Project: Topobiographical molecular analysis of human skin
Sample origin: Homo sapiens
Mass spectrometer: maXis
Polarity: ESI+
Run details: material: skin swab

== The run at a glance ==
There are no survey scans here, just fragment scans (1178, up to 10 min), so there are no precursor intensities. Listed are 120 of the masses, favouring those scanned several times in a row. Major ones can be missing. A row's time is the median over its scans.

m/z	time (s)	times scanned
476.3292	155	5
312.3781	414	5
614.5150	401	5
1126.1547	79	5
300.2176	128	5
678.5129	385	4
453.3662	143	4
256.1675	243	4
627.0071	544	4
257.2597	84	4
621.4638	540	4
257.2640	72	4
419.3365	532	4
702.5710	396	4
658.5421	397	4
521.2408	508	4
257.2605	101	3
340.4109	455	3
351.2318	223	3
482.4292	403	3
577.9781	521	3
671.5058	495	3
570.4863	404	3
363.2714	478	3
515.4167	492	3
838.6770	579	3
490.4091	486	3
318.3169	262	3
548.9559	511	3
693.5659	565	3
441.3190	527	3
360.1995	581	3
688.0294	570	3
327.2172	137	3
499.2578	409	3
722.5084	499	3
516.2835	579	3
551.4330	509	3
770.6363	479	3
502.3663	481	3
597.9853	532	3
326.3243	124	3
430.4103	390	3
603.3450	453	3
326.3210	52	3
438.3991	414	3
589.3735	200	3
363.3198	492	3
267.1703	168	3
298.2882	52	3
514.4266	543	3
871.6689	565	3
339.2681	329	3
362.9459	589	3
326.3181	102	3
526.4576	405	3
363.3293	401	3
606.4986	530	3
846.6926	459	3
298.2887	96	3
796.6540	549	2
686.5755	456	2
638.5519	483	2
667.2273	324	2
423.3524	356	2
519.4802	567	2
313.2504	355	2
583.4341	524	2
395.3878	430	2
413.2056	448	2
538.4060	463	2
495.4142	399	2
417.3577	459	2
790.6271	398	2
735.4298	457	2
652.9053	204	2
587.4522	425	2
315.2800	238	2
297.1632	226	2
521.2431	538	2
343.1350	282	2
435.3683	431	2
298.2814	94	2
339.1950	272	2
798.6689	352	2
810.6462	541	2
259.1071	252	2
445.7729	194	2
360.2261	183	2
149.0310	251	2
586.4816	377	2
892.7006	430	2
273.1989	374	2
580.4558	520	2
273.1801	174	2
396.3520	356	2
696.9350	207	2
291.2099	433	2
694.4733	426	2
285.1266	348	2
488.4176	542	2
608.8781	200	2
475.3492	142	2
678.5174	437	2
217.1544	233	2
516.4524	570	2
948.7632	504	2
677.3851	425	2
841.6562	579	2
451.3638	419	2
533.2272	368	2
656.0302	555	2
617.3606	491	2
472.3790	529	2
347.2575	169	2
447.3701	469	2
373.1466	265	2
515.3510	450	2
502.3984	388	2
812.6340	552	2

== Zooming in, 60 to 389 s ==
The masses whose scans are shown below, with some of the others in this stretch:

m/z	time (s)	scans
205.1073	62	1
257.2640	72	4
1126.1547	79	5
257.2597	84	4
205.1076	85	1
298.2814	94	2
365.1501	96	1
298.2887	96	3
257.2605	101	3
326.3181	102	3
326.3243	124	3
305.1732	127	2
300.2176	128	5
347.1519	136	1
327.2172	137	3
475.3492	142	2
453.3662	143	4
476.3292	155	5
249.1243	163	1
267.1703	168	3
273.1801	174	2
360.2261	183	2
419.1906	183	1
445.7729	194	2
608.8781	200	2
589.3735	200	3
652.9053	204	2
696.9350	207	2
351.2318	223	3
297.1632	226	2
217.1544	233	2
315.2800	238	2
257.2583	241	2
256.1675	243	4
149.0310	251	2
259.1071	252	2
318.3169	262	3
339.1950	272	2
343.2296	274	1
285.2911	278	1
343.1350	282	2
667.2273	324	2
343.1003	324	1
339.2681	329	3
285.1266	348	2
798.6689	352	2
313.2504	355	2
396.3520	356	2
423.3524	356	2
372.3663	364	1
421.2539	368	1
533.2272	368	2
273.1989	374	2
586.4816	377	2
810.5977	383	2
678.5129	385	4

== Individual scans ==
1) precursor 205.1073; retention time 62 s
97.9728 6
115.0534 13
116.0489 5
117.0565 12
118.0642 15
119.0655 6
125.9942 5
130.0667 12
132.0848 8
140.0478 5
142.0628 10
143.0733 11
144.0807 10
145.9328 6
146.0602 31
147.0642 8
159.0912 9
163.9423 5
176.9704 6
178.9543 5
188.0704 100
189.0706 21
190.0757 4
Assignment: Probably not a sample metabolite as such: calcium adduct ion, CaC6H19N3O2+. A better scan would help confirm this. (p = 0.51)

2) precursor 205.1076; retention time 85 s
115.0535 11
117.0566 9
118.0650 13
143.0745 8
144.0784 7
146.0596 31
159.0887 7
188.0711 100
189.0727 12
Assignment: Probably not a sample metabolite as such: calcium adduct ion, CaC6H19N3O2+. A better scan would help confirm this. (p = 0.52)

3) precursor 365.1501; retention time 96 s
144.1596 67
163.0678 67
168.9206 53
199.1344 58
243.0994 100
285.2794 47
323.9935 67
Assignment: Ion formula probably C19H22N2NaO4+. This ion alone may not settle the call.

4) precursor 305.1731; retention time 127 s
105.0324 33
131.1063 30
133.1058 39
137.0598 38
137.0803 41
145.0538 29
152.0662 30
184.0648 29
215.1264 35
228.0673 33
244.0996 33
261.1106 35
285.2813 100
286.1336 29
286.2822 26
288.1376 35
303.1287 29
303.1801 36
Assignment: Ion formula probably C18H25O4+. A better scan would help confirm this.

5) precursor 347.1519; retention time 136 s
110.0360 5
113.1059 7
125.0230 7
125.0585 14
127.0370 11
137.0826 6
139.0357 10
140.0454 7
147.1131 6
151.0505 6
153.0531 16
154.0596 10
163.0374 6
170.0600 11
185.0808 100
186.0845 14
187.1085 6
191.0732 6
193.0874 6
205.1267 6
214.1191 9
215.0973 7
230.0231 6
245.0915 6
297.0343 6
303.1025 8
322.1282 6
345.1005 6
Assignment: Ion formula probably C19H23O6+. A better scan would help confirm this. (p = 0.70).
Assigned peaks: 187.1085 C13H15O+; 185.0808 C9H13O4+; 163.0374 C9H7O3+; 153.0531 C8H9O3+; 127.0370 C6H7O3+; 125.0585 C7H9O2+; 125.0230 C6H5O3+

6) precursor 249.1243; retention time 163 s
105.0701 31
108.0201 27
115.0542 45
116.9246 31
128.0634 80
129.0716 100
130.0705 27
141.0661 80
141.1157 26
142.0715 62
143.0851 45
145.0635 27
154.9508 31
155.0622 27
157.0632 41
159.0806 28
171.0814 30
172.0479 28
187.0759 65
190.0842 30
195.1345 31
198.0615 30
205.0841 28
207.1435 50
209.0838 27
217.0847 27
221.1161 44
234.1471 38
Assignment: Ion formula probably C10H21N2O3S+. This spectrum alone may not be enough to confirm it.

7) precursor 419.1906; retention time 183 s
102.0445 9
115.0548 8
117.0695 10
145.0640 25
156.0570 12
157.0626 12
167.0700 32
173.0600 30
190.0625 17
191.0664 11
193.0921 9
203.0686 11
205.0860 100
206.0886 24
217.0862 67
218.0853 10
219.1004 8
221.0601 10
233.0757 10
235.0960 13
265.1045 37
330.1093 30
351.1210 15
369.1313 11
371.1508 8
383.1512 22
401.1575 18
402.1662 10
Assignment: Likely metal adduct ion. (p = 0.56)

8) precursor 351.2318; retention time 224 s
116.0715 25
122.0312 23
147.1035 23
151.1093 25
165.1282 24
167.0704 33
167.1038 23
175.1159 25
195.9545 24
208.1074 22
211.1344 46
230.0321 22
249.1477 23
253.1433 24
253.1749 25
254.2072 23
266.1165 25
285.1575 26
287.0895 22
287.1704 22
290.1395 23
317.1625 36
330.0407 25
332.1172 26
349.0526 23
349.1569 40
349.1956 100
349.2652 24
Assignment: Ion formula probably C22H32NaO2+. This ion alone may not settle the call.

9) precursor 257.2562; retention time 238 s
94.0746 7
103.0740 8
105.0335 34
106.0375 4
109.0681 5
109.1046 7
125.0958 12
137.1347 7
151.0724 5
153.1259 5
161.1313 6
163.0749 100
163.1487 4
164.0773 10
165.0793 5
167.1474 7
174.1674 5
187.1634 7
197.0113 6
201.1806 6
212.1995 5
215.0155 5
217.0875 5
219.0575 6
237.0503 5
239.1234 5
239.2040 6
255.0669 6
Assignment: Ion formula probably C15H33N2O+. A better scan would help confirm this. Some main peaks are unassigned, so the spectrum may be mixed.

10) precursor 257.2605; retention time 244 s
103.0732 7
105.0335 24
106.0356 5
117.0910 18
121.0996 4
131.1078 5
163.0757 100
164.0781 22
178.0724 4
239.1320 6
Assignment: Ion formula probably C15H33N2O+. A better scan would help confirm this. Some main peaks are unassigned, so the spectrum may be mixed.

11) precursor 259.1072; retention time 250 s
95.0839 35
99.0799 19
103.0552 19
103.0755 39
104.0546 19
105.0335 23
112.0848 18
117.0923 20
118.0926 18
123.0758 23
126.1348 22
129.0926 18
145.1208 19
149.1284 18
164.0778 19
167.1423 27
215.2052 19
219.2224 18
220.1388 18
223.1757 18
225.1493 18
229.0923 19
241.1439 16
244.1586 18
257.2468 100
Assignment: Ion formula probably C12H16N2NaO3+. This ion alone may not settle the call.

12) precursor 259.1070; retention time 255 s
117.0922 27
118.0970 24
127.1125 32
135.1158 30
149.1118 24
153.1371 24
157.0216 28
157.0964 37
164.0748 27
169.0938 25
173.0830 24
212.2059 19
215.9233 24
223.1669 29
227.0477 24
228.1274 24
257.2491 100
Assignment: Ion formula probably C12H16N2NaO3+. This ion alone may not settle the call.

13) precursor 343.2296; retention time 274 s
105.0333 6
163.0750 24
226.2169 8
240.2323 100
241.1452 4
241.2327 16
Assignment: Ion formula probably C22H31O3+. A better scan would help confirm this. Some main peaks are unassigned, so the spectrum may be mixed.

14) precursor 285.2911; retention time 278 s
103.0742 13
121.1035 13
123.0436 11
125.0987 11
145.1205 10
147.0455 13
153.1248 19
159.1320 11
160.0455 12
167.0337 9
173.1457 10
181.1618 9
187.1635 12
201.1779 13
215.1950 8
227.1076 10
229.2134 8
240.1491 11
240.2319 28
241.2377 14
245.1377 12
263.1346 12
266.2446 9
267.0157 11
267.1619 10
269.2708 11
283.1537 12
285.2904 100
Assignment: Ion formula probably C17H37N2O+. A better scan would help confirm this. Some main peaks are unassigned, so the spectrum may be mixed.

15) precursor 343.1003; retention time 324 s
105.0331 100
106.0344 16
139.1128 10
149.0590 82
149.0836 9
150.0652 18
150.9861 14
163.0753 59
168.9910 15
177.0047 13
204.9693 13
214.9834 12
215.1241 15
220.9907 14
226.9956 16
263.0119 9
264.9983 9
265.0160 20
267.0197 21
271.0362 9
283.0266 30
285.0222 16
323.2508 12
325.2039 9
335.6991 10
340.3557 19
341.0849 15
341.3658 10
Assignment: Probably not a sample metabolite as such: calcium adduct ion, CaC18H23O2S+. (p = 0.55)

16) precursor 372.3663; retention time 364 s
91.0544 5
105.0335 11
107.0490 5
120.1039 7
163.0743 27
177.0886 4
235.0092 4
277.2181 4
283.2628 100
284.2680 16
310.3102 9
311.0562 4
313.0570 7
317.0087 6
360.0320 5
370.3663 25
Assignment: Ion formula probably C22H47N2O2+. The selected precursor is its M+1 isotope peak. (p = 0.60)

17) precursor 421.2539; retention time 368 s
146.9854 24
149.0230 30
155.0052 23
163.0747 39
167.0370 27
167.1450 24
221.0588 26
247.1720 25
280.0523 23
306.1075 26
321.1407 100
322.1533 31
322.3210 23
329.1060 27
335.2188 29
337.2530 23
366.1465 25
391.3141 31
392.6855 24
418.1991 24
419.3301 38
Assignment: Ion formula probably C20H33N6O4+. This spectrum alone may not be enough to confirm it.

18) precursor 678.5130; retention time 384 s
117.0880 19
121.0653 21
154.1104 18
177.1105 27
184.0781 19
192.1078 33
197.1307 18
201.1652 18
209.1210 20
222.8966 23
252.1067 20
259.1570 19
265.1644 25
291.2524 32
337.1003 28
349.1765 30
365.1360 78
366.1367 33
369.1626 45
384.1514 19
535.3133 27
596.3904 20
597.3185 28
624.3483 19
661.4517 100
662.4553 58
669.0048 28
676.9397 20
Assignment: Ion formula probably C36H73NO8P+. A better scan would help confirm this.

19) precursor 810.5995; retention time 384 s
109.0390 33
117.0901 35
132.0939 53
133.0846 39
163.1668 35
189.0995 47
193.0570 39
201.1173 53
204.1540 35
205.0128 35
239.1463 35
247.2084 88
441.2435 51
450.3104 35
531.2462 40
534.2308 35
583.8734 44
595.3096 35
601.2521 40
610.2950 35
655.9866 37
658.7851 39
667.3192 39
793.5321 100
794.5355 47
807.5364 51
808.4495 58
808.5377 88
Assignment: Ion formula probably C46H85NO8P+.

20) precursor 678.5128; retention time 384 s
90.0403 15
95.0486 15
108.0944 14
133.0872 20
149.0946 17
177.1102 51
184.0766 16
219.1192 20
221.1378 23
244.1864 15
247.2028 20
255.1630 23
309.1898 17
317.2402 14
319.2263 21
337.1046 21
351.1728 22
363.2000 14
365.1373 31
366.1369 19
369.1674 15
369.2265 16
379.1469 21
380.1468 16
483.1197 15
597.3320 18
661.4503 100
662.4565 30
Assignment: Ion formula probably C36H73NO8P+. A better scan would help confirm this.

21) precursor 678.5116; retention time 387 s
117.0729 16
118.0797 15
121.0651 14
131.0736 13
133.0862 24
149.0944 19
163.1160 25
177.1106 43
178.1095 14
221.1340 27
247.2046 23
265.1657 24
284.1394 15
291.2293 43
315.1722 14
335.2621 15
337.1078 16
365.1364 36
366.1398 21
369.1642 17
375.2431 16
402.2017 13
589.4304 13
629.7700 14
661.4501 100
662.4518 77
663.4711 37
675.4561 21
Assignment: Ion formula probably C36H73NO8P+. A better scan would help confirm this.

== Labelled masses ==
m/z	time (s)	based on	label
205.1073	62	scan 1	probably a calcium adduct ion
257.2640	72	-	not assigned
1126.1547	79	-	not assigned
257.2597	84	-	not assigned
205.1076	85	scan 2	probably a calcium adduct ion
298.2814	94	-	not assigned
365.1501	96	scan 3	tentatively C19H22N2NaO4+
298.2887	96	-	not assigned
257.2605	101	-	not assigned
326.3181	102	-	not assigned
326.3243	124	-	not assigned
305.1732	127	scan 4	tentatively C18H25O4+
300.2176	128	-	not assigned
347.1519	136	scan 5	tentatively C19H23O6+
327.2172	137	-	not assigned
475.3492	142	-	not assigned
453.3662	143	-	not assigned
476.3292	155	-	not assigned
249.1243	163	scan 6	tentatively C10H21N2O3S+
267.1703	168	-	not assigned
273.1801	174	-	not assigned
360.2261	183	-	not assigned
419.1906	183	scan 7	probably a metal adduct ion
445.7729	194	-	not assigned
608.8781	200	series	probably an ethoxylated polymer, one of a series 44.026 Da apart in neutral mass
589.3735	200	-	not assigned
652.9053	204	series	probably an ethoxylated polymer, one of a series 44.026 Da apart in neutral mass
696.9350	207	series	probably an ethoxylated polymer, one of a series 44.026 Da apart in neutral mass
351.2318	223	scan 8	tentatively C22H32NaO2+
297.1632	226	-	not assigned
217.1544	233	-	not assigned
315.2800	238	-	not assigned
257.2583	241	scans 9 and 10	tentatively C15H33N2O+ (the spectrum may be mixed)
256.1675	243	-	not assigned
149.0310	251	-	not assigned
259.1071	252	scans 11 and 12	tentatively C12H16N2NaO3+
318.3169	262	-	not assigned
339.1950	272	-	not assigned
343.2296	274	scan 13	tentatively C22H31O3+ (the spectrum may be mixed)
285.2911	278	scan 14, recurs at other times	tentatively C17H37N2O+ (the spectrum may be mixed) (perhaps background, or a peak's tail)
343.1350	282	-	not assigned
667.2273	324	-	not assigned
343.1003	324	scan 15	probably a calcium adduct ion
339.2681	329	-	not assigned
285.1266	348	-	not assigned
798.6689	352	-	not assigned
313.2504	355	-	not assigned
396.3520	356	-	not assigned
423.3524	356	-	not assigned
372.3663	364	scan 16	perhaps an isotope peak of C22H47N2O2+
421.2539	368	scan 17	tentatively C20H33N6O4+
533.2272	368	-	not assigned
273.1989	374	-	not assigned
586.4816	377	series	probably an ethoxylated polymer, one of a series 44.026 Da apart in neutral mass
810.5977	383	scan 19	tentatively C46H85NO8P+
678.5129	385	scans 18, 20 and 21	tentatively C36H73NO8P+